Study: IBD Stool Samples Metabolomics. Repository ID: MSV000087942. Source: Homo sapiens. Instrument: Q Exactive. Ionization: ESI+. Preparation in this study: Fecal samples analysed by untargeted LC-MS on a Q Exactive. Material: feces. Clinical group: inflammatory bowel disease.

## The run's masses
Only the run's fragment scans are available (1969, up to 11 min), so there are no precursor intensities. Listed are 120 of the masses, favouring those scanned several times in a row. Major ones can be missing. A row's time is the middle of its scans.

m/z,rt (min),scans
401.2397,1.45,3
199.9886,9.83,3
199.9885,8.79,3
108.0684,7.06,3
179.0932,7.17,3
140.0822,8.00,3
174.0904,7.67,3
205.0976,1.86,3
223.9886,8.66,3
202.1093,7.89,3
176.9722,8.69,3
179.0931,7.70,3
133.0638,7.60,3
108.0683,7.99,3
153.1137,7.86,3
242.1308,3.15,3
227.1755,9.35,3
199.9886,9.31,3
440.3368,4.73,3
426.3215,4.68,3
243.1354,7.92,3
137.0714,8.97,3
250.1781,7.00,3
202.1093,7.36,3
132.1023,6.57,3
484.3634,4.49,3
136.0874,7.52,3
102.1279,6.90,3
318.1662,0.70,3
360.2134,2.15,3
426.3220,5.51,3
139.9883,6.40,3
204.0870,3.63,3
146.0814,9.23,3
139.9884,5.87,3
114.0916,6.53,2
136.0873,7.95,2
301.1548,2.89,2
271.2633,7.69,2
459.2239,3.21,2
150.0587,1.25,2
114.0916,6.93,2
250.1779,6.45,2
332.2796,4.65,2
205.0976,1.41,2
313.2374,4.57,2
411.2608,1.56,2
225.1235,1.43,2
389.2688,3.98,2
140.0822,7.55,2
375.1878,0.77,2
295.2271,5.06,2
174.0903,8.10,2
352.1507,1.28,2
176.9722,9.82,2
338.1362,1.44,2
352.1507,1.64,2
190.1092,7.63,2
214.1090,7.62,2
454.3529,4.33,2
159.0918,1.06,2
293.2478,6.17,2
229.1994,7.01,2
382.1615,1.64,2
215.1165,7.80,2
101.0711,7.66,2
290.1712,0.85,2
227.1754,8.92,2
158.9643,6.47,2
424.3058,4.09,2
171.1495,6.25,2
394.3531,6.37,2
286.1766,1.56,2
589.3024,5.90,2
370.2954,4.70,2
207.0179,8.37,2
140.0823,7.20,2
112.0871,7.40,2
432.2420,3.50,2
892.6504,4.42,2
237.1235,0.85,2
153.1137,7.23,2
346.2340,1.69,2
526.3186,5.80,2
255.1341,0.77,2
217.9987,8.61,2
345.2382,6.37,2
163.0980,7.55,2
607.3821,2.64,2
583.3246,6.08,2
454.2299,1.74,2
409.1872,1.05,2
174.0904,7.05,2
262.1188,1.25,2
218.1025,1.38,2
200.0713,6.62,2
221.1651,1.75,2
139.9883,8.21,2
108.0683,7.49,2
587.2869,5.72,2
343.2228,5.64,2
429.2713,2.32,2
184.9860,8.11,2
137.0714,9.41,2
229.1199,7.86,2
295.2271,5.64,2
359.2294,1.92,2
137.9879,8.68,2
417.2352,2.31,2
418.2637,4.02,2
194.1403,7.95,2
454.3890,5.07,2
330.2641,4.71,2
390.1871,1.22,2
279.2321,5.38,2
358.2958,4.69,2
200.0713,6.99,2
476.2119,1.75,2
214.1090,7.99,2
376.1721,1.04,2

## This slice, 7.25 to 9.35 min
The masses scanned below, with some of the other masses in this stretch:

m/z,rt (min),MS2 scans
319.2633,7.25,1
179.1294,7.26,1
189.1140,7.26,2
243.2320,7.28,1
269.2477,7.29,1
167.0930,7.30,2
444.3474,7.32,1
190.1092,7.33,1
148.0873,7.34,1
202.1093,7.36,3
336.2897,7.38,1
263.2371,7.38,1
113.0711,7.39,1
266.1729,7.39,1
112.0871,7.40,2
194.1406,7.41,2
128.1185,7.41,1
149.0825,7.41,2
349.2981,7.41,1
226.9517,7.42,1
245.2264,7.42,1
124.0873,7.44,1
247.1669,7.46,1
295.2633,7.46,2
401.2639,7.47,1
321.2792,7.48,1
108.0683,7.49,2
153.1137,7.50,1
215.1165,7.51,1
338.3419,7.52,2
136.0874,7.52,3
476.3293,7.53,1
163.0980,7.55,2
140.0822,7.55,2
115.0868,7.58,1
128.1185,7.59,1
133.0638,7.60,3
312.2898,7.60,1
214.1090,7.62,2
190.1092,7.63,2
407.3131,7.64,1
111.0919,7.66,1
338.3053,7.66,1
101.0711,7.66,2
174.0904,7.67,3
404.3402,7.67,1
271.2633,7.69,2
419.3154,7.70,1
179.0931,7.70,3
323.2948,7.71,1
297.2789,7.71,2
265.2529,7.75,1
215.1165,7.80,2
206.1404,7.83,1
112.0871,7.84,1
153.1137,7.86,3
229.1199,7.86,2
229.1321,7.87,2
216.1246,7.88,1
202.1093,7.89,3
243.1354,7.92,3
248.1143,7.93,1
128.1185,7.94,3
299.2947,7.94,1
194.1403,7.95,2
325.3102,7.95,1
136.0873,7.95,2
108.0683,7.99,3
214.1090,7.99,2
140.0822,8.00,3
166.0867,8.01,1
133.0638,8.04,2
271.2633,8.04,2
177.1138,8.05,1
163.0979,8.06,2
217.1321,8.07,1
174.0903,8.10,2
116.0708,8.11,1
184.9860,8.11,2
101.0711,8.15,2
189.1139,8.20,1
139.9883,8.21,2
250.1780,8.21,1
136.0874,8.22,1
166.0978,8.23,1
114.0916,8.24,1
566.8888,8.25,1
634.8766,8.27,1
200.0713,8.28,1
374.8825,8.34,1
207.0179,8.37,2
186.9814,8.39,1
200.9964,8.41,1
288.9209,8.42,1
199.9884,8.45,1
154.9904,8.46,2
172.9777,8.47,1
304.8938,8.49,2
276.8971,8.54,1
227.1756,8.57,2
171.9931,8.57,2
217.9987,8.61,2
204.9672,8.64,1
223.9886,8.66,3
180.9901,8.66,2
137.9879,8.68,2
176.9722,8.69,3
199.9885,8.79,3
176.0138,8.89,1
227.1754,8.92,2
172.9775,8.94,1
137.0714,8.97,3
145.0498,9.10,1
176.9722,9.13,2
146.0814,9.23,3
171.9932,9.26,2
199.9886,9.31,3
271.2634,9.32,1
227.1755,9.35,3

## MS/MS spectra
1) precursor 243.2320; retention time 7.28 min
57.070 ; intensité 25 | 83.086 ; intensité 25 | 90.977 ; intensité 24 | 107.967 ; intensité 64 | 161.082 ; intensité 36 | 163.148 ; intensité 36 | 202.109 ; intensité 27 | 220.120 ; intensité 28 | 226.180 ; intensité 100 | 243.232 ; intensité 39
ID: Best ion formula, uncertain: C15H31O2+. Much of the strong signal is not assigned to this ion.

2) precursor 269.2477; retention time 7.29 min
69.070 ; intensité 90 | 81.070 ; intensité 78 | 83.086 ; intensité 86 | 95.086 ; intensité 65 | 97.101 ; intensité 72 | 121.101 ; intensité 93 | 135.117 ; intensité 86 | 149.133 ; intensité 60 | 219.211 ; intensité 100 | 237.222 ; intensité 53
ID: C17H33O2+; most likely C17H32O2 as [M+H]+. No structure assigned. Confidence 0.76.
Peak formulas, by exact mass:
69.070 = C5H9+
81.070 = C6H9+ (loss of C11H24O2)
83.086 = C6H11+ (loss of C11H22O2)
95.086 = C7H11+ (loss of C10H22O2)
97.101 = C7H13+ (loss of C10H20O2)
121.101 = C9H13+
135.117 = C10H15+
219.211 = C16H27+
237.222 = C16H29O+ (loss of CH4O)

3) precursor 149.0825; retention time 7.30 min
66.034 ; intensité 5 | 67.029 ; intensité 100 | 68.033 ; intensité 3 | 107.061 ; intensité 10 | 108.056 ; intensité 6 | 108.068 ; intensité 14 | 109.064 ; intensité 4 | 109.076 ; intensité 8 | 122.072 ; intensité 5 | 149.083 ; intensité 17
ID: Composition C7H9N4+; not identified further. Confidence 1.00.
Peak formulas, by exact mass:
66.034 = C4H4N+ (loss of C3H5N3)
67.029 = C3H3N2+ (loss of C4H6N2)
107.061 = C6H7N2+ (loss of CH2N2)
108.056 = C5H6N3+ (loss of C2H3N)
108.068 = C6H8N2+•
109.076 = C6H9N2+ (loss of CN2)
122.072 = C6H8N3+ (loss of HCN)
149.083 = C7H9N4+ precursor

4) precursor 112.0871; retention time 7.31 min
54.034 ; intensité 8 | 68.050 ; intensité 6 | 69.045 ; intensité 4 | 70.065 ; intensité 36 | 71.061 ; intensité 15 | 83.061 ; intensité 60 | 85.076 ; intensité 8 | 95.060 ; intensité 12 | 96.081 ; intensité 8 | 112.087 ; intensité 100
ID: Composition C5H10N3+; not identified further. Confidence 1.00.
Peak formulas, by exact mass:
54.034 = C3H4N+ (loss of C2H6N2)
68.050 = C4H6N+ (loss of CH4N2)
69.045 = C3H5N2+ (loss of C2H5N)
70.065 = C4H8N+ (loss of CH2N2)
71.061 = C3H7N2+ (loss of C2H3N)
83.061 = C4H7N2+ (loss of CH3N)
85.076 = C4H9N2+ (loss of HCN)
95.060 = C5H7N2+ (loss of NH3)
112.087 = C5H10N3+ precursor

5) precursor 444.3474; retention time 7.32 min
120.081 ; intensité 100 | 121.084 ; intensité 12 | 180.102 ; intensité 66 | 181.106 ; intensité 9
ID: C28H46NO3+; most likely C28H45NO3 as [M+H]+. No structure assigned. Confidence 1.00.
Peak formulas, by exact mass:
120.081 = C8H10N+
180.102 = C10H14NO2+
Candidates for C28H45NO3 [M+H]+, with the chance of each:
CCCCCCCCCCCCCCCC=CC(=O)NC(Cc1ccccc1)C(=O)OC (in silico) (0.19)
not listed (0.81)

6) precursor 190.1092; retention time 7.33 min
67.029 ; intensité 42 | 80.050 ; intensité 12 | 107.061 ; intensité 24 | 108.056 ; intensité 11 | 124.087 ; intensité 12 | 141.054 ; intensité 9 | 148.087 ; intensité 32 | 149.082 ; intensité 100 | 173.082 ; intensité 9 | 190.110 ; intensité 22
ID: Composition C9H12N5+; not identified further. Confidence 0.99.
Peak formulas, by exact mass:
67.029 = C3H3N2+ (loss of C6H9N3)
80.050 = C5H6N+ (loss of C4H6N4)
107.061 = C6H7N2+ (loss of C3H5N3)
108.056 = C5H6N3+ (loss of C4H6N2)
124.087 = C6H10N3+ (loss of C3H2N2)
148.087 = C8H10N3+ (loss of CH2N2)
149.082 = C7H9N4+ (loss of C2H3N)
173.082 = C9H9N4+ (loss of NH3)
190.110 = C9H12N5+ precursor

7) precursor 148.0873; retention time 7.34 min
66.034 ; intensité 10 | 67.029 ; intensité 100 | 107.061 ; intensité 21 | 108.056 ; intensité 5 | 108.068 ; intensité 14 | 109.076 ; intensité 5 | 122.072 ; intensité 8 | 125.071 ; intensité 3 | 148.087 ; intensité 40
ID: Composition C8H10N3+; not identified further. Confidence 1.00.
Peak formulas, by exact mass:
66.034 = C4H4N+ (loss of C4H6N2)
67.029 = C3H3N2+ (loss of C5H7N)
107.061 = C6H7N2+ (loss of C2H3N)
108.056 = C5H6N3+ (loss of C3H4)
108.068 = C6H8N2+•
109.076 = C6H9N2+ (loss of C2HN)
122.072 = C6H8N3+ (loss of C2H2)
148.087 = C8H10N3+ precursor

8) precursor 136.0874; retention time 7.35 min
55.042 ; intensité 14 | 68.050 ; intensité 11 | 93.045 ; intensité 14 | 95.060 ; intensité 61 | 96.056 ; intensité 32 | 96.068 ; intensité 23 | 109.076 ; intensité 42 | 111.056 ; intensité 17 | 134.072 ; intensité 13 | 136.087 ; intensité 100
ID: Composition C7H10N3+; not identified further. Confidence 0.94.
Peak formulas, by exact mass:
68.050 = C4H6N+ (loss of C3H4N2)
93.045 = C5H5N2+ (loss of C2H5N)
95.060 = C5H7N2+ (loss of C2H3N)
96.056 = C4H6N3+ (loss of C3H4)
109.076 = C6H9N2+ (loss of HCN)
136.087 = C7H10N3+ precursor

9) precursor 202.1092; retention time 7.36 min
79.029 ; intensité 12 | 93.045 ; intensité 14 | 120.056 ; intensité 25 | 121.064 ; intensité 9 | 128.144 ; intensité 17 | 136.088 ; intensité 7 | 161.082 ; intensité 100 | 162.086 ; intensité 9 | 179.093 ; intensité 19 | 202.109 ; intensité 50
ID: Composition C10H12N5+; not identified further. Confidence 0.98.
Peak formulas, by exact mass:
79.029 = C4H3N2+ (loss of C6H9N3)
93.045 = C5H5N2+ (loss of C5H7N3)
120.056 = C6H6N3+ (loss of C4H6N2)
136.088 = C7H10N3+ (loss of C3H2N2)
161.082 = C8H9N4+ (loss of C2H3N)
202.109 = C10H12N5+ precursor

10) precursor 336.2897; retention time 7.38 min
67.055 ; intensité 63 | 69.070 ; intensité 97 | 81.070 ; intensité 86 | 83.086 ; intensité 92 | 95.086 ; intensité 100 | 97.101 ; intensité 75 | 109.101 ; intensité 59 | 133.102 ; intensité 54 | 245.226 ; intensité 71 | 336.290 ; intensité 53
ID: Composition C21H38NO2+; not identified further. Confidence 0.96.
Peak formulas, by exact mass:
67.055 = C5H7+
69.070 = C5H9+
81.070 = C6H9+
83.086 = C6H11+
95.086 = C7H11+
97.101 = C7H13+
109.101 = C8H13+
133.102 = C10H13+
245.226 = C18H29+ (loss of C3H9NO2)
336.290 = C21H38NO2+ precursor

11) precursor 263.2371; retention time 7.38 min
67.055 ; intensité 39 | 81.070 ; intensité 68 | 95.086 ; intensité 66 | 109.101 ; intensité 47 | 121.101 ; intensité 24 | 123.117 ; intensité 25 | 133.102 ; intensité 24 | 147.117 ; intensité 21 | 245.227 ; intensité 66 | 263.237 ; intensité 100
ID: Composition C18H31O+; not identified further. Confidence 1.00.
Peak formulas, by exact mass:
67.055 = C5H7+ (loss of C13H24O)
81.070 = C6H9+ (loss of C12H22O)
95.086 = C7H11+ (loss of C11H20O)
109.101 = C8H13+ (loss of C10H18O)
121.101 = C9H13+ (loss of C9H18O)
123.117 = C9H15+ (loss of C9H16O)
133.102 = C10H13+ (loss of C8H18O)
147.117 = C11H15+ (loss of C7H16O)
245.227 = C18H29+ (loss of H2O)
263.237 = C18H31O+ precursor

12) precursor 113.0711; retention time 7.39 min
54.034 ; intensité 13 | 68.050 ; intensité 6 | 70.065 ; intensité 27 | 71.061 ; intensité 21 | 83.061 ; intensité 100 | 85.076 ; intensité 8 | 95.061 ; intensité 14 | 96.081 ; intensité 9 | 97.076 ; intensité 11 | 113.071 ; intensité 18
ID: C5H9N2O+; most likely C5H8N2O as [M+H]+. No structure assigned. Confidence 0.77.
Peak formulas, by exact mass:
54.034 = C3H4N+ (loss of C2H5NO)
68.050 = C4H6N+ (loss of CH3NO)
70.065 = C4H8N+ (loss of HNCO)
71.061 = C3H7N2+ (loss of C2H2O)
83.061 = C4H7N2+ (loss of CH2O)
85.076 = C4H9N2+ (loss of CO)
95.061 = C5H7N2+ (loss of H2O)
113.071 = C5H9N2O+ precursor

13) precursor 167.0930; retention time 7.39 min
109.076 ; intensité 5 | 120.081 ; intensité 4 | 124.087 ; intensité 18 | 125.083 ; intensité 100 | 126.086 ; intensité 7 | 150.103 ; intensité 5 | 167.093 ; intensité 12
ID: C7H11N4O+; most likely C7H10N4O as [M+H]+. No structure assigned. Confidence 0.95.
Peak formulas, by exact mass:
109.076 = C6H9N2+ (loss of CH2N2O)
124.087 = C6H10N3+ (loss of HNCO)
125.083 = C5H9N4+ (loss of C2H2O)
167.093 = C7H11N4O+ precursor
Candidates for C7H10N4O [M+H]+, with the chance of each:
CC(=O)Nc1nc(C)nc(C)n1 (in silico) (0.06)
CC(=O)Nc1nnc(C)c(C)n1 (in silico) (0.05)
N-[6-(methylamino)pyrimidin-4-yl]acetamide, CNc1cc(NC(C)=O)ncn1 (0.04)
not listed (0.85)

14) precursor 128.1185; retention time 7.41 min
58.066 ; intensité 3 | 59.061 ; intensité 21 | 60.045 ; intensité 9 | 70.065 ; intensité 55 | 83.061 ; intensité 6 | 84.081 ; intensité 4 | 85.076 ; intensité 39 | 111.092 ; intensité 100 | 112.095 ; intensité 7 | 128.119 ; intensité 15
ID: Composition C6H14N3+; not identified further. Confidence 1.00.
Peak formulas, by exact mass:
59.061 = C2H7N2+ (loss of C4H7N)
70.065 = C4H8N+ (loss of C2H6N2)
83.061 = C4H7N2+ (loss of C2H7N)
85.076 = C4H9N2+ (loss of C2H5N)
111.092 = C6H11N2+ (loss of NH3)
128.119 = C6H14N3+ precursor
Candidates for C6H13N3 [M+H]+, with the chance of each:
2-(2-methyl-4,5-dihydroimidazol-1-yl)ethanamine, CC1=NCCN1CCN (0.10)
not listed (0.90)

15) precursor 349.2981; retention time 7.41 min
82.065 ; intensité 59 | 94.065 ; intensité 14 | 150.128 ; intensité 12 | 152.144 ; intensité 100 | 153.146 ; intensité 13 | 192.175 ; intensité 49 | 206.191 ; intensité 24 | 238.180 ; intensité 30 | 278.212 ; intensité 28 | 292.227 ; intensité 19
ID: Low-mass fragments fit 152.144 C10H18N+, 150.128 C10H16N+, 94.065 C6H8N+, 82.065 C5H8N+. Formula: undetermined. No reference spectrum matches.

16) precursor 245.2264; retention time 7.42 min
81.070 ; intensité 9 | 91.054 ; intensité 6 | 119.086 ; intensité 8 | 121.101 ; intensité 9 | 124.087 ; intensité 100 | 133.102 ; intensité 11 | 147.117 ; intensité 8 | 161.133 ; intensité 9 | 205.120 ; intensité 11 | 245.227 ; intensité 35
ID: Composition C18H29+; not identified further. Much of the strong signal is not assigned to this ion.

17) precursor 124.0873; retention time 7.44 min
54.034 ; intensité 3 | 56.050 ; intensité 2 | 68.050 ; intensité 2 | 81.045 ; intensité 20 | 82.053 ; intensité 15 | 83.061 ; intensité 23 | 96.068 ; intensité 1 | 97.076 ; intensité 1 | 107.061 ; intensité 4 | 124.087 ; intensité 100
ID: Composition C6H10N3+; not identified further. Confidence 1.00.
Peak formulas, by exact mass:
54.034 = C3H4N+ (loss of C3H6N2)
56.050 = C3H6N+ (loss of C3H4N2)
68.050 = C4H6N+ (loss of C2H4N2)
81.045 = C4H5N2+ (loss of C2H5N)
83.061 = C4H7N2+ (loss of C2H3N)
97.076 = C5H9N2+ (loss of HCN)
107.061 = C6H7N2+ (loss of NH3)
124.087 = C6H10N3+ precursor

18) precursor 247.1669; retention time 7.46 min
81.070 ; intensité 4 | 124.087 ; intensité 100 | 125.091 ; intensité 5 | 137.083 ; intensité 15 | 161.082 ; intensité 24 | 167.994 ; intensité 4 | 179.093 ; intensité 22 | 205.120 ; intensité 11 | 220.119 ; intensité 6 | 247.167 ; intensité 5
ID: Composition C12H19N6+; not identified further. Confidence 0.97.
Peak formulas, by exact mass:
81.070 = C6H9+ (loss of C6H10N6)
124.087 = C6H10N3+ (loss of C6H9N3)
137.083 = C6H9N4+ (loss of C6H10N2)
161.082 = C8H9N4+ (loss of C4H10N2)
205.120 = C9H13N6+ (loss of C3H6)
247.167 = C12H19N6+ precursor

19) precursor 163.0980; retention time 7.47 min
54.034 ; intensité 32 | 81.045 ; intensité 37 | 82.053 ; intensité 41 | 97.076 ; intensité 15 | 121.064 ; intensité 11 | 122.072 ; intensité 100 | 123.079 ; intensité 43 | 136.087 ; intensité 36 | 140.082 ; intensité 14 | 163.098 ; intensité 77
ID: Composition C8H11N4+; not identified further. Confidence 1.00.
Peak formulas, by exact mass:
54.034 = C3H4N+ (loss of C5H7N3)
81.045 = C4H5N2+ (loss of C4H6N2)
97.076 = C5H9N2+ (loss of C3H2N2)
121.064 = C6H7N3+•
122.072 = C6H8N3+ (loss of C2H3N)
123.079 = C6H9N3+•
136.087 = C7H10N3+ (loss of HCN)
163.098 = C8H11N4+ precursor

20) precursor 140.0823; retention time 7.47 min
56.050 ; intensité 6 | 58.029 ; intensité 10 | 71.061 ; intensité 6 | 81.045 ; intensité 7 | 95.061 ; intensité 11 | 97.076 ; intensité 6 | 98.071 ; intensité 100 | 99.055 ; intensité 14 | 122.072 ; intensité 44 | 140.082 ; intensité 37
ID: C6H10N3O+; most likely C6H9N3O as [M+H]+. No structure assigned. Confidence 0.95. Class: Organonitrogen compounds.
Peak formulas, by exact mass:
56.050 = C3H6N+ (loss of C3H4N2O)
58.029 = C2H4NO+ (loss of C4H6N2)
71.061 = C3H7N2+ (loss of C3H3NO)
81.045 = C4H5N2+ (loss of C2H5NO)
95.061 = C5H7N2+ (loss of CH3NO)
97.076 = C5H9N2+ (loss of HNCO)
98.071 = C4H8N3+ (loss of C2H2O)
99.055 = C4H7N2O+ (loss of C2H3N)
122.072 = C6H8N3+ (loss of H2O)
140.082 = C6H10N3O+ precursor

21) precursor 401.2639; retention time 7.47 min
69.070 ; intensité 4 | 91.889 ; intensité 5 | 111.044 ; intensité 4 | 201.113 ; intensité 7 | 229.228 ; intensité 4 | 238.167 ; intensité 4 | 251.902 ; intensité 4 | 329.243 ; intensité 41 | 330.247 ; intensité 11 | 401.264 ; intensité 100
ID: Low-mass fragments fit 111.044 C6H7O2+, 69.070 C5H9+. Formula: undetermined. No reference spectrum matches.

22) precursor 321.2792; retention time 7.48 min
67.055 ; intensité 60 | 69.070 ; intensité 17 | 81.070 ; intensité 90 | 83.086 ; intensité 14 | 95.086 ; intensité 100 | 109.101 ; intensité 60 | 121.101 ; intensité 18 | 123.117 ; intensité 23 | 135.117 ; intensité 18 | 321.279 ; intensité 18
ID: Tentatively the lipid FA 20:2;O methyl ester (C21H38O3, [M+H-H2O]+). Confidence 0.83.
Peak formulas, by exact mass:
67.055 = C5H7+
69.070 = C5H9+
81.070 = C6H9+
83.086 = C6H11+
95.086 = C7H11+
109.101 = C8H13+
121.101 = C9H13+
123.117 = C9H15+ (loss of C12H22O2)
135.117 = C10H15+ (loss of C11H22O2)
321.279 = C21H37O2+ precursor

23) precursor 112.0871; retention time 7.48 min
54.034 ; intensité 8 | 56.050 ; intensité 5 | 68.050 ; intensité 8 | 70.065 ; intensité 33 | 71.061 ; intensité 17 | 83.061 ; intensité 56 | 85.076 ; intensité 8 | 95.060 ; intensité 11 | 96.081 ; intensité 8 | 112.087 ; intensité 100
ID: Composition C5H10N3+; not identified further. Confidence 1.00.
Peak formulas, by exact mass:
54.034 = C3H4N+ (loss of C2H6N2)
56.050 = C3H6N+ (loss of C2H4N2)
68.050 = C4H6N+ (loss of CH4N2)
70.065 = C4H8N+ (loss of CH2N2)
71.061 = C3H7N2+ (loss of C2H3N)
83.061 = C4H7N2+ (loss of CH3N)
85.076 = C4H9N2+ (loss of HCN)
95.060 = C5H7N2+ (loss of NH3)
112.087 = C5H10N3+ precursor

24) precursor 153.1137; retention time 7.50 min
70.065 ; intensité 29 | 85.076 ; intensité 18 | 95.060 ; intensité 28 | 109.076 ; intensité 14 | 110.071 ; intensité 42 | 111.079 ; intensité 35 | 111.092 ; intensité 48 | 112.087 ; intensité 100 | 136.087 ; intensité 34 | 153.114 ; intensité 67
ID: Composition C7H13N4+; not identified further. Confidence 0.98.
Peak formulas, by exact mass:
70.065 = C4H8N+ (loss of C3H5N3)
85.076 = C4H9N2+ (loss of C3H4N2)
95.060 = C5H7N2+ (loss of C2H6N2)
109.076 = C6H9N2+ (loss of CH4N2)
110.071 = C5H8N3+ (loss of C2H5N)
111.092 = C6H11N2+ (loss of CH2N2)
112.087 = C5H10N3+ (loss of C2H3N)
136.087 = C7H10N3+ (loss of NH3)
153.114 = C7H13N4+ precursor

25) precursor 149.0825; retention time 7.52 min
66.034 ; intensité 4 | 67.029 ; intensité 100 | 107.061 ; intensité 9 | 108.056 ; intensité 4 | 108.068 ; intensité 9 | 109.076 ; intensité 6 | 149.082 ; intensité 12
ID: Composition C7H9N4+; not identified further. Confidence 1.00.
Peak formulas, by exact mass:
67.029 = C3H3N2+ (loss of C4H6N2)
107.061 = C6H7N2+ (loss of CH2N2)
108.056 = C5H6N3+ (loss of C2H3N)
109.076 = C6H9N2+ (loss of CN2)
149.082 = C7H9N4+ precursor

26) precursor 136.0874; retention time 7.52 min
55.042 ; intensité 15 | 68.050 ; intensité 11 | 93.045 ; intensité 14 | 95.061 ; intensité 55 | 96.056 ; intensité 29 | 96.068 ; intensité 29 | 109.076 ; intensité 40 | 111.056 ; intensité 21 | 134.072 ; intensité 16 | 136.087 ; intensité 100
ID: Composition C7H10N3+; not identified further. Confidence 0.94.
Peak formulas, by exact mass:
68.050 = C4H6N+ (loss of C3H4N2)
93.045 = C5H5N2+ (loss of C2H5N)
95.061 = C5H7N2+ (loss of C2H3N)
96.056 = C4H6N3+ (loss of C3H4)
109.076 = C6H9N2+ (loss of HCN)
136.087 = C7H10N3+ precursor

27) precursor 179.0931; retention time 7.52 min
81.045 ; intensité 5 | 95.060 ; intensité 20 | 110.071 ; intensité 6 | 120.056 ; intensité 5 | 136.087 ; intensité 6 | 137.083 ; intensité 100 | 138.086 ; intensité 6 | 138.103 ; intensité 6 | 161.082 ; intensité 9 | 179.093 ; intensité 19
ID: Composition C8H11N4O+; not identified further. Confidence 0.96.
Peak formulas, by exact mass:
81.045 = C4H5N2+ (loss of C4H6N2O)
95.060 = C5H7N2+ (loss of C3H4N2O)
110.071 = C5H8N3+ (loss of C3H3NO)
120.056 = C6H6N3+ (loss of C2H5NO)
136.087 = C7H10N3+ (loss of HNCO)
137.083 = C6H9N4+ (loss of C2H2O)
161.082 = C8H9N4+ (loss of H2O)
179.093 = C8H11N4O+ precursor

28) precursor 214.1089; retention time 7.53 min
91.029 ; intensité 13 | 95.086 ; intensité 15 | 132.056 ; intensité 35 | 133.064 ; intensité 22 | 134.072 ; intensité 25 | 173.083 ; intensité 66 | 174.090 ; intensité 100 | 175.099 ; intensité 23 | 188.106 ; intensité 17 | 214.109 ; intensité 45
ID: Composition C11H12N5+; not identified further. Confidence 0.96.
Peak formulas, by exact mass:
91.029 = C5H3N2+ (loss of C6H9N3)
132.056 = C7H6N3+ (loss of C4H6N2)
133.064 = C7H7N3+•
134.072 = C7H8N3+ (loss of C4H4N2)
173.083 = C9H9N4+ (loss of C2H3N)
174.090 = C9H10N4+•
175.099 = C9H11N4+ (loss of C2HN)
188.106 = C10H12N4+•
214.109 = C11H12N5+ precursor

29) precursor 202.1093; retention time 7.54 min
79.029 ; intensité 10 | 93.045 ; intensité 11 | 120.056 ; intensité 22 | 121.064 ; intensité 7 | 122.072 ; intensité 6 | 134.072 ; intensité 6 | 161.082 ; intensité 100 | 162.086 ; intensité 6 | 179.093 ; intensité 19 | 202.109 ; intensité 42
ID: Composition C10H12N5+; not identified further. Confidence 0.99.
Peak formulas, by exact mass:
79.029 = C4H3N2+ (loss of C6H9N3)
93.045 = C5H5N2+ (loss of C5H7N3)
120.056 = C6H6N3+ (loss of C4H6N2)
122.072 = C6H8N3+ (loss of C4H4N2)
134.072 = C7H8N3+ (loss of C3H4N2)
161.082 = C8H9N4+ (loss of C2H3N)
202.109 = C10H12N5+ precursor

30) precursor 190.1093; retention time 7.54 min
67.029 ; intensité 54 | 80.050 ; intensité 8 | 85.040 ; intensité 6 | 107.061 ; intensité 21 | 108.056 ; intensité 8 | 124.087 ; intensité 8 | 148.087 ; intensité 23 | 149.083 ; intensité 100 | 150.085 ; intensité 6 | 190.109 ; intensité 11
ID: Composition C9H12N5+; not identified further. Confidence 0.99.
Peak formulas, by exact mass:
67.029 = C3H3N2+ (loss of C6H9N3)
80.050 = C5H6N+ (loss of C4H6N4)
107.061 = C6H7N2+ (loss of C3H5N3)
108.056 = C5H6N3+ (loss of C4H6N2)
124.087 = C6H10N3+ (loss of C3H2N2)
148.087 = C8H10N3+ (loss of CH2N2)
149.083 = C7H9N4+ (loss of C2H3N)
190.109 = C9H12N5+ precursor

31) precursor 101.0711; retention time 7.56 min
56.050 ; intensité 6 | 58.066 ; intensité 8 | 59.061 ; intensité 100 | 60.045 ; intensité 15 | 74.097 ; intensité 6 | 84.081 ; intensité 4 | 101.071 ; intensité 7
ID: C4H9N2O+; most likely C4H8N2O as [M+H]+. No structure assigned. Confidence 0.81.
Peak formulas, by exact mass:
56.050 = C3H6N+ (loss of CH3NO)
58.066 = C3H8N+ (loss of HNCO)
59.061 = C2H7N2+ (loss of C2H2O)
60.045 = C2H6NO+ (loss of C2H3N)
101.071 = C4H9N2O+ precursor

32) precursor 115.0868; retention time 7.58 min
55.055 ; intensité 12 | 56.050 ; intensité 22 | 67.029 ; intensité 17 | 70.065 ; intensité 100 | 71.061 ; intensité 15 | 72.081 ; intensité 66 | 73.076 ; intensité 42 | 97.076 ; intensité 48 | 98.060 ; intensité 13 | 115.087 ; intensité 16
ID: C5H11N2O+; most likely C5H10N2O as [M+H]+. No structure assigned. Confidence 0.91.
Peak formulas, by exact mass:
55.055 = C4H7+ (loss of CH4N2O)
56.050 = C3H6N+ (loss of C2H5NO)
67.029 = C3H3N2+
70.065 = C4H8N+ (loss of CH3NO)
71.061 = C3H7N2+ (loss of C2H4O)
72.081 = C4H10N+ (loss of HNCO)
73.076 = C3H9N2+ (loss of C2H2O)
97.076 = C5H9N2+ (loss of H2O)
98.060 = C5H8NO+ (loss of NH3)
115.087 = C5H11N2O+ precursor

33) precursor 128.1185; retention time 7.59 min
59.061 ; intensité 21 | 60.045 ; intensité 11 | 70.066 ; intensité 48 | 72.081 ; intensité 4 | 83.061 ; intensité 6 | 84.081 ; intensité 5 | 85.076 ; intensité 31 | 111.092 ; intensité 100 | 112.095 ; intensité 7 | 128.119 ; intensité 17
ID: Composition C6H14N3+; not identified further. Confidence 1.00.
Peak formulas, by exact mass:
59.061 = C2H7N2+ (loss of C4H7N)
70.066 = C4H8N+ (loss of C2H6N2)
72.081 = C4H10N+ (loss of C2H4N2)
83.061 = C4H7N2+ (loss of C2H7N)
84.081 = C5H10N+ (loss of CH4N2)
85.076 = C4H9N2+ (loss of C2H5N)
111.092 = C6H11N2+ (loss of NH3)
128.119 = C6H14N3+ precursor
Candidates for C6H13N3 [M+H]+, with the chance of each:
2-(2-methyl-4,5-dihydroimidazol-1-yl)ethanamine, CC1=NCCN1CCN (0.10)
not listed (0.90)

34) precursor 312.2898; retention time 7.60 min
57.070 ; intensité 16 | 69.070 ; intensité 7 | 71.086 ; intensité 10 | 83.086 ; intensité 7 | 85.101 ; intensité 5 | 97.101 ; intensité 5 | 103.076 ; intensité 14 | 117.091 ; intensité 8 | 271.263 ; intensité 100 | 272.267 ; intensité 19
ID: Best ion formula, uncertain: C19H38NO2+. Confidence 0.75.
Peak formulas, by exact mass:
57.070 = C4H9+
69.070 = C5H9+
71.086 = C5H11+
83.086 = C6H11+
85.101 = C6H13+
97.101 = C7H13+
103.076 = C5H11O2+
117.091 = C6H13O2+ (loss of C13H25N)
271.263 = C17H35O2+ (loss of C2H3N)

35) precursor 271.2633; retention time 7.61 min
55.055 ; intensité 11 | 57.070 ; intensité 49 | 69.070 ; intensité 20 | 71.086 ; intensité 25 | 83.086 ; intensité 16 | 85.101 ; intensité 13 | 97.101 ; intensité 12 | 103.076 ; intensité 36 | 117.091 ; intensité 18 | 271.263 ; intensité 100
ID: Composition C17H35O2+; not identified further. Confidence 1.00. Class: Fatty Acyls.
Peak formulas, by exact mass:
55.055 = C4H7+
57.070 = C4H9+
69.070 = C5H9+
71.086 = C5H11+
83.086 = C6H11+ (loss of C11H24O2)
85.101 = C6H13+ (loss of C11H22O2)
97.101 = C7H13+ (loss of C10H22O2)
103.076 = C5H11O2+ (loss of C12H24)
117.091 = C6H13O2+ (loss of C11H22)
271.263 = C17H35O2+ precursor

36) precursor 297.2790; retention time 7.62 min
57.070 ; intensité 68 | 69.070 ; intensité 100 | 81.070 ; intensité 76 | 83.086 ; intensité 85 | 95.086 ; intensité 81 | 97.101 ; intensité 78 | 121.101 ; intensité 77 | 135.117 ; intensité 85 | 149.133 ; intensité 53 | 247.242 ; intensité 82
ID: Composition C19H37O2+; not identified further. Confidence 1.00.
Peak formulas, by exact mass:
57.070 = C4H9+
69.070 = C5H9+
81.070 = C6H9+
83.086 = C6H11+
95.086 = C7H11+
97.101 = C7H13+
121.101 = C9H13+
135.117 = C10H15+
149.133 = C11H17+
247.242 = C18H31+

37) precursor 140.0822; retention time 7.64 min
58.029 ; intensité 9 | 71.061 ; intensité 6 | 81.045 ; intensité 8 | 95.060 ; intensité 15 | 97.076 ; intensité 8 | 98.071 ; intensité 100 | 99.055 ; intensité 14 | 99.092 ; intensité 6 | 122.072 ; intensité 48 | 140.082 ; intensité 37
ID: C6H10N3O+; most likely C6H9N3O as [M+H]+. No structure assigned. Confidence 0.84.
Peak formulas, by exact mass:
58.029 = C2H4NO+ (loss of C4H6N2)
71.061 = C3H7N2+ (loss of C3H3NO)
81.045 = C4H5N2+ (loss of C2H5NO)
95.060 = C5H7N2+ (loss of CH3NO)
97.076 = C5H9N2+ (loss of HNCO)
98.071 = C4H8N3+ (loss of C2H2O)
99.055 = C4H7N2O+ (loss of C2H3N)
122.072 = C6H8N3+ (loss of H2O)
140.082 = C6H10N3O+ precursor

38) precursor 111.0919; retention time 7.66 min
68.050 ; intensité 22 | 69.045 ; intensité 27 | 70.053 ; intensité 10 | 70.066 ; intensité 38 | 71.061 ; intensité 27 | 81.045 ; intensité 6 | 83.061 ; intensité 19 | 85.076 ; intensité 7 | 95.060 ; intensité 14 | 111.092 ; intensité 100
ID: Composition C6H11N2+; not identified further. Confidence 1.00.
Peak formulas, by exact mass:
68.050 = C4H6N+ (loss of C2H5N)
69.045 = C3H5N2+ (loss of C3H6)
70.066 = C4H8N+ (loss of C2H3N)
71.061 = C3H7N2+ (loss of C3H4)
81.045 = C4H5N2+ (loss of C2H6)
83.061 = C4H7N2+ (loss of C2H4)
85.076 = C4H9N2+ (loss of C2H2)
95.060 = C5H7N2+ (loss of CH4)
111.092 = C6H11N2+ precursor

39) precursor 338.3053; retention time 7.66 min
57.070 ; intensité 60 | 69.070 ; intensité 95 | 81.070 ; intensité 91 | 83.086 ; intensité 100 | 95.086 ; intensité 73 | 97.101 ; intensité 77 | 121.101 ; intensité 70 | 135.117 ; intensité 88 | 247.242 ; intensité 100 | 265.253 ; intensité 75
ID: Composition C21H40NO2+; not identified further. This ion alone may not settle the call. Confidence 0.94.
Peak formulas, by exact mass:
57.070 = C4H9+
69.070 = C5H9+
81.070 = C6H9+
83.086 = C6H11+
95.086 = C7H11+
97.101 = C7H13+
121.101 = C9H13+
135.117 = C10H15+
247.242 = C18H31+ (loss of C3H9NO2)
265.253 = C18H33O+ (loss of C3H7NO)

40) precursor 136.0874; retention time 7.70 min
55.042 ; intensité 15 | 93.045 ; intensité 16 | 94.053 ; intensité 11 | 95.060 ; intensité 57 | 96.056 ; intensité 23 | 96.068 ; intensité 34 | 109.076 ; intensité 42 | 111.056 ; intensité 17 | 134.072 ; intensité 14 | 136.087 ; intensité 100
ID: Composition C7H10N3+; not identified further. Confidence 0.94.
Peak formulas, by exact mass:
93.045 = C5H5N2+ (loss of C2H5N)
94.053 = C5H6N2+•
95.060 = C5H7N2+ (loss of C2H3N)
96.056 = C4H6N3+ (loss of C3H4)
109.076 = C6H9N2+ (loss of HCN)
136.087 = C7H10N3+ precursor

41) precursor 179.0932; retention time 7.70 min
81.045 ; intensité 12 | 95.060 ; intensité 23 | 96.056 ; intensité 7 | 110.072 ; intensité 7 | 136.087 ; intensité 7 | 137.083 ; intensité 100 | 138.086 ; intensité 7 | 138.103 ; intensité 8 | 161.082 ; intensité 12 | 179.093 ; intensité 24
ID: Composition C8H11N4O+; not identified further. Confidence 0.96.
Peak formulas, by exact mass:
81.045 = C4H5N2+ (loss of C4H6N2O)
95.060 = C5H7N2+ (loss of C3H4N2O)
96.056 = C4H6N3+ (loss of C4H5NO)
110.072 = C5H8N3+ (loss of C3H3NO)
136.087 = C7H10N3+ (loss of HNCO)
137.083 = C6H9N4+ (loss of C2H2O)
161.082 = C8H9N4+ (loss of H2O)
179.093 = C8H11N4O+ precursor

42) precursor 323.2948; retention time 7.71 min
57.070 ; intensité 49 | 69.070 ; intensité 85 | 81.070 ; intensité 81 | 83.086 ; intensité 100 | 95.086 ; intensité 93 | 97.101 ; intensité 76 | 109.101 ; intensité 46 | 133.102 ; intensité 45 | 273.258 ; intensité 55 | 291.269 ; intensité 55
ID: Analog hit: FA 18:1;O methyl ester | [M+H-H2O]+ | delta +28.0313 | +C2H4. Ion formula C21H39O2+. Likely change: C2H4 more (chain two carbons longer, or two methyls).
Peak formulas, by exact mass:
57.070 = C4H9+
69.070 = C5H9+
81.070 = C6H9+
83.086 = C6H11+
95.086 = C7H11+
97.101 = C7H13+
109.101 = C8H13+
133.102 = C10H13+
273.258 = C20H33+
291.269 = C20H35O+ (loss of CH4O)

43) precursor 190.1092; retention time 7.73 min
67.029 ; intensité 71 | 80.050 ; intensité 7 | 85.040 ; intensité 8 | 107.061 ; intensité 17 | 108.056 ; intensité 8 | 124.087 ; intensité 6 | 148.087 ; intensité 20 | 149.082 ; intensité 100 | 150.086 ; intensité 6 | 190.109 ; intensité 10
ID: Composition C9H12N5+; not identified further. Confidence 0.99.
Peak formulas, by exact mass:
67.029 = C3H3N2+ (loss of C6H9N3)
80.050 = C5H6N+ (loss of C4H6N4)
107.061 = C6H7N2+ (loss of C3H5N3)
108.056 = C5H6N3+ (loss of C4H6N2)
124.087 = C6H10N3+ (loss of C3H2N2)
148.087 = C8H10N3+ (loss of CH2N2)
149.082 = C7H9N4+ (loss of C2H3N)
190.109 = C9H12N5+ precursor

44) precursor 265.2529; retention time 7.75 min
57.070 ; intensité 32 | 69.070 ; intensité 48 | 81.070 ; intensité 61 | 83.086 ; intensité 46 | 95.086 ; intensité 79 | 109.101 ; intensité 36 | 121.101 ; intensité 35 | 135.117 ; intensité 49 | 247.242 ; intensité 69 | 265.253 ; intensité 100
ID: Composition C18H33O+; not identified further. Confidence 1.00. Class: Fatty Acyls.
Peak formulas, by exact mass:
57.070 = C4H9+
69.070 = C5H9+ (loss of C13H24O)
81.070 = C6H9+ (loss of C12H24O)
83.086 = C6H11+ (loss of C12H22O)
95.086 = C7H11+ (loss of C11H22O)
109.101 = C8H13+ (loss of C10H20O)
121.101 = C9H13+ (loss of C9H20O)
135.117 = C10H15+ (loss of C8H18O)
247.242 = C18H31+ (loss of H2O)
265.253 = C18H33O+ precursor

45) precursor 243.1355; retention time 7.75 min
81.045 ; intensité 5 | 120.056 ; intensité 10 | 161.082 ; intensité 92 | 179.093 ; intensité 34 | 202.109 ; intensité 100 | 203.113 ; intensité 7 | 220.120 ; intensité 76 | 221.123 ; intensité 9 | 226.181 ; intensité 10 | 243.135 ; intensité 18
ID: Composition C12H15N6+; not identified further. This ion alone may not settle the call. Confidence 0.97.
Peak formulas, by exact mass:
81.045 = C4H5N2+ (loss of C8H10N4)
120.056 = C6H6N3+ (loss of C6H9N3)
161.082 = C8H9N4+ (loss of C4H6N2)
202.109 = C10H12N5+ (loss of C2H3N)
243.135 = C12H15N6+ precursor

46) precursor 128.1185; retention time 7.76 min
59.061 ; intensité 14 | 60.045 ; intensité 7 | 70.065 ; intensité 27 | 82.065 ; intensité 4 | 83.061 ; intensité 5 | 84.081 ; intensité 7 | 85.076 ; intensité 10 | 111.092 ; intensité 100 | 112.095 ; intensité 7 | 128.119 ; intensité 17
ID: Composition C6H14N3+; not identified further. Confidence 1.00.
Peak formulas, by exact mass:
59.061 = C2H7N2+ (loss of C4H7N)
70.065 = C4H8N+ (loss of C2H6N2)
83.061 = C4H7N2+ (loss of C2H7N)
84.081 = C5H10N+ (loss of CH4N2)
85.076 = C4H9N2+ (loss of C2H5N)
111.092 = C6H11N2+ (loss of NH3)
128.119 = C6H14N3+ precursor
Candidates for C6H13N3 [M+H]+, with the chance of each:
2-(2-methyl-4,5-dihydroimidazol-1-yl)ethanamine, CC1=NCCN1CCN (0.10)
not listed (0.90)

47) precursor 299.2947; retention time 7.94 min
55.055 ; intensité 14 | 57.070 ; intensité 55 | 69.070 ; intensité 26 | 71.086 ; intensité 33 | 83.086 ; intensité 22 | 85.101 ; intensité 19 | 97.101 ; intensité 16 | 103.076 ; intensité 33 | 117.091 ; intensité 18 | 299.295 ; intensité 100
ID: Composition C19H39O2+; not identified further. Confidence 1.00. Class: Fatty Acyls.
Peak formulas, by exact mass:
55.055 = C4H7+
57.070 = C4H9+
69.070 = C5H9+
71.086 = C5H11+
83.086 = C6H11+
85.101 = C6H13+
97.101 = C7H13+
103.076 = C5H11O2+ (loss of C14H28)
117.091 = C6H13O2+ (loss of C13H26)
299.295 = C19H39O2+ precursor

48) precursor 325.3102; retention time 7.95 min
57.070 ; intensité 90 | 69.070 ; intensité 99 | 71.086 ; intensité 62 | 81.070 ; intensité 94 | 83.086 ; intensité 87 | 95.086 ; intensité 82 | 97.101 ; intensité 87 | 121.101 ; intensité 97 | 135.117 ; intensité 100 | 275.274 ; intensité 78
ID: Composition C21H41O2+; not identified further. Confidence 1.00.
Peak formulas, by exact mass:
57.070 = C4H9+
69.070 = C5H9+
71.086 = C5H11+
81.070 = C6H9+
83.086 = C6H11+
95.086 = C7H11+
97.101 = C7H13+
121.101 = C9H13+
135.117 = C10H15+
275.274 = C20H35+

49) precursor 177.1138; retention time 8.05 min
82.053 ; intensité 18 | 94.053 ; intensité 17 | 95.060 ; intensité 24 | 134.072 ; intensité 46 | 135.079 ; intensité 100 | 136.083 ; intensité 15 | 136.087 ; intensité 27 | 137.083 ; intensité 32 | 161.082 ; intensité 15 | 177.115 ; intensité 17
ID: Composition C9H13N4+; not identified further. This ion alone may not settle the call. Confidence 0.92.
Peak formulas, by exact mass:
94.053 = C5H6N2+•
95.060 = C5H7N2+ (loss of C4H6N2)
134.072 = C7H8N3+ (loss of C2H5N)
135.079 = C7H9N3+•
136.087 = C7H10N3+ (loss of C2H3N)
137.083 = C6H9N4+ (loss of C3H4)
161.082 = C8H9N4+ (loss of CH4)
177.115 = C9H13N4+ precursor

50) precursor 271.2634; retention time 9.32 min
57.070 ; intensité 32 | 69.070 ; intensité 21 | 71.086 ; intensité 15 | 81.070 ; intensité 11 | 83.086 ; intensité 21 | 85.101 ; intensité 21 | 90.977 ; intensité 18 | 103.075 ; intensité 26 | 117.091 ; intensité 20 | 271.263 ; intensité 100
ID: C17H35O2+; most likely C17H34O2 as [M+H]+. No structure assigned. Confidence 0.92.
Peak formulas, by exact mass:
57.070 = C4H9+
69.070 = C5H9+
71.086 = C5H11+
81.070 = C6H9+
83.086 = C6H11+ (loss of C11H24O2)
85.101 = C6H13+ (loss of C11H22O2)
103.075 = C5H11O2+ (loss of C12H24)
117.091 = C6H13O2+ (loss of C11H22)
271.263 = C17H35O2+ precursor

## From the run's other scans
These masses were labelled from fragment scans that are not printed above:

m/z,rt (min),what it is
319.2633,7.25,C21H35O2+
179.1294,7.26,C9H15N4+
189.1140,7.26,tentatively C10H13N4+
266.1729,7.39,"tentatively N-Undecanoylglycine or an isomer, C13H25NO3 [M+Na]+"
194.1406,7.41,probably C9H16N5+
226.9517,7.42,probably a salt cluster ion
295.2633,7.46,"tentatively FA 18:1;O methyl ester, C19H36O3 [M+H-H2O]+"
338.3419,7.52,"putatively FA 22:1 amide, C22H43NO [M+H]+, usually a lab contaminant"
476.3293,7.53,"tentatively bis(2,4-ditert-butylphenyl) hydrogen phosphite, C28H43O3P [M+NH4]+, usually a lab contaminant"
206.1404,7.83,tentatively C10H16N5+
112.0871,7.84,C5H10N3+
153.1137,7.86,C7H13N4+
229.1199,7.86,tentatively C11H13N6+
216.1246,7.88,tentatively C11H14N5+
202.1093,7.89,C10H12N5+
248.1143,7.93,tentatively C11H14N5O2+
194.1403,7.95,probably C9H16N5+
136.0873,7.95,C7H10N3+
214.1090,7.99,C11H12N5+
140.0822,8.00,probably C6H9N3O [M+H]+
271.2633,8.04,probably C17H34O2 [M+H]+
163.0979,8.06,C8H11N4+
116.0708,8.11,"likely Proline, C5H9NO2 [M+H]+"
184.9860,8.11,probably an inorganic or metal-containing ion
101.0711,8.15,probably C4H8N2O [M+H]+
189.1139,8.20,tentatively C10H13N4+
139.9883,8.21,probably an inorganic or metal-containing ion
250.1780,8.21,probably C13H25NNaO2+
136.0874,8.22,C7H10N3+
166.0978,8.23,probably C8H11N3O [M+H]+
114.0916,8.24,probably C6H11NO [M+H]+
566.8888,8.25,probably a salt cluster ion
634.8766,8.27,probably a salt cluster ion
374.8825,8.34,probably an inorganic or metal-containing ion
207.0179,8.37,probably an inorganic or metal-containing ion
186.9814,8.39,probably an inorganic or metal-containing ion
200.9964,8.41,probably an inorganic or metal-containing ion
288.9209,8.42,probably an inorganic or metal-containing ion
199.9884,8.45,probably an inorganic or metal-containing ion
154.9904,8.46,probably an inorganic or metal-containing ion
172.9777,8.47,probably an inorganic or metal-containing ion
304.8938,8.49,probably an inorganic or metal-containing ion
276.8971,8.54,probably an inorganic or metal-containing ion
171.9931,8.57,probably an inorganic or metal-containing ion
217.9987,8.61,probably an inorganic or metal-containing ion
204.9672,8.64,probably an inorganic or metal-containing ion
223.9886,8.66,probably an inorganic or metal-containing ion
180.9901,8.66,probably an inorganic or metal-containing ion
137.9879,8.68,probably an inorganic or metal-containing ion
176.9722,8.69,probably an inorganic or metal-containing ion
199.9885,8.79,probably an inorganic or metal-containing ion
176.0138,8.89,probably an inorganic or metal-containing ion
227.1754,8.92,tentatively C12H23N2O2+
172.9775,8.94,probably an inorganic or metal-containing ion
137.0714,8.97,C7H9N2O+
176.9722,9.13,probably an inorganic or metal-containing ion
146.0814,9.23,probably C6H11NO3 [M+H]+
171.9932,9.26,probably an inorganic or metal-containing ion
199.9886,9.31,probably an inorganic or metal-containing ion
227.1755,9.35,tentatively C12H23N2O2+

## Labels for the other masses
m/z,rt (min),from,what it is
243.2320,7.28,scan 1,tentatively C15H31O2+ (the spectrum may be mixed)
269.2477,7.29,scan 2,probably C17H32O2 [M+H]+
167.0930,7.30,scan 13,probably C7H10N4O [M+H]+
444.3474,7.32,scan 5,probably C28H45NO3 [M+H]+
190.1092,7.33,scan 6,C9H12N5+
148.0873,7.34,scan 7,C8H10N3+
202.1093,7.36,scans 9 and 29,C10H12N5+
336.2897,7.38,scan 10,C21H38NO2+
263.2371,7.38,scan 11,C18H31O+
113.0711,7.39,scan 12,probably C5H8N2O [M+H]+
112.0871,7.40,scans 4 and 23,C5H10N3+
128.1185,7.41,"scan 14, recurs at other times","C6H14N3+ (perhaps background, or a peak's tail)"
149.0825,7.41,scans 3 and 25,C7H9N4+
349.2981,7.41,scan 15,no label
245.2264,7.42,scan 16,probably C18H29+ (the spectrum may be mixed)
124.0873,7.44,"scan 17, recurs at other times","C6H10N3+ (perhaps background, or a peak's tail)"
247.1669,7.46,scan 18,C12H19N6+
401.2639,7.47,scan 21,no label
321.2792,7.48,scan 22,"tentatively FA 20:2;O methyl ester, C21H38O3 [M+H-H2O]+"
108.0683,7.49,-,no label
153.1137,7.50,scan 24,C7H13N4+
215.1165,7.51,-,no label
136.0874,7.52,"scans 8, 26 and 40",C7H10N3+
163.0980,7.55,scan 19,C8H11N4+
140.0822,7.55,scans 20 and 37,probably C6H9N3O [M+H]+
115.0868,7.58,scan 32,probably C5H10N2O [M+H]+
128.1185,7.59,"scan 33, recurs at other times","C6H14N3+ (perhaps background, or a peak's tail)"
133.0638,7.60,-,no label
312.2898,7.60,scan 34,tentatively C19H38NO2+
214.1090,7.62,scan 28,C11H12N5+
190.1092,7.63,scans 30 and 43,C9H12N5+
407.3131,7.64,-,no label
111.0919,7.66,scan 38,C6H11N2+
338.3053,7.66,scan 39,probably C21H40NO2+
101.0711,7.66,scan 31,probably C4H8N2O [M+H]+
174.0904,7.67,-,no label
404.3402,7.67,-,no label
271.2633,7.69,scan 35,C17H35O2+
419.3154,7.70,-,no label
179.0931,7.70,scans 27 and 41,C8H11N4O+
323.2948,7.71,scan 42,C21H39O2+
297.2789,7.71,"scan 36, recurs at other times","C19H37O2+ (perhaps background, or a peak's tail)"
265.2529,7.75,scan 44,C18H33O+
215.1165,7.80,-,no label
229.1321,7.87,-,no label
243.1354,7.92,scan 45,probably C12H15N6+
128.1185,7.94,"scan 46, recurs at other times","C6H14N3+ (perhaps background, or a peak's tail)"
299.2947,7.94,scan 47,C19H39O2+
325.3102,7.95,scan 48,C21H41O2+
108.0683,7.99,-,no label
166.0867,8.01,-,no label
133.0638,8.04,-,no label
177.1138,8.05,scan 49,probably C9H13N4+
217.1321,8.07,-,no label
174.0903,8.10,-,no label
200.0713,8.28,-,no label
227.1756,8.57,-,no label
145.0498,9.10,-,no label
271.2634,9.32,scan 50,probably C17H34O2 [M+H]+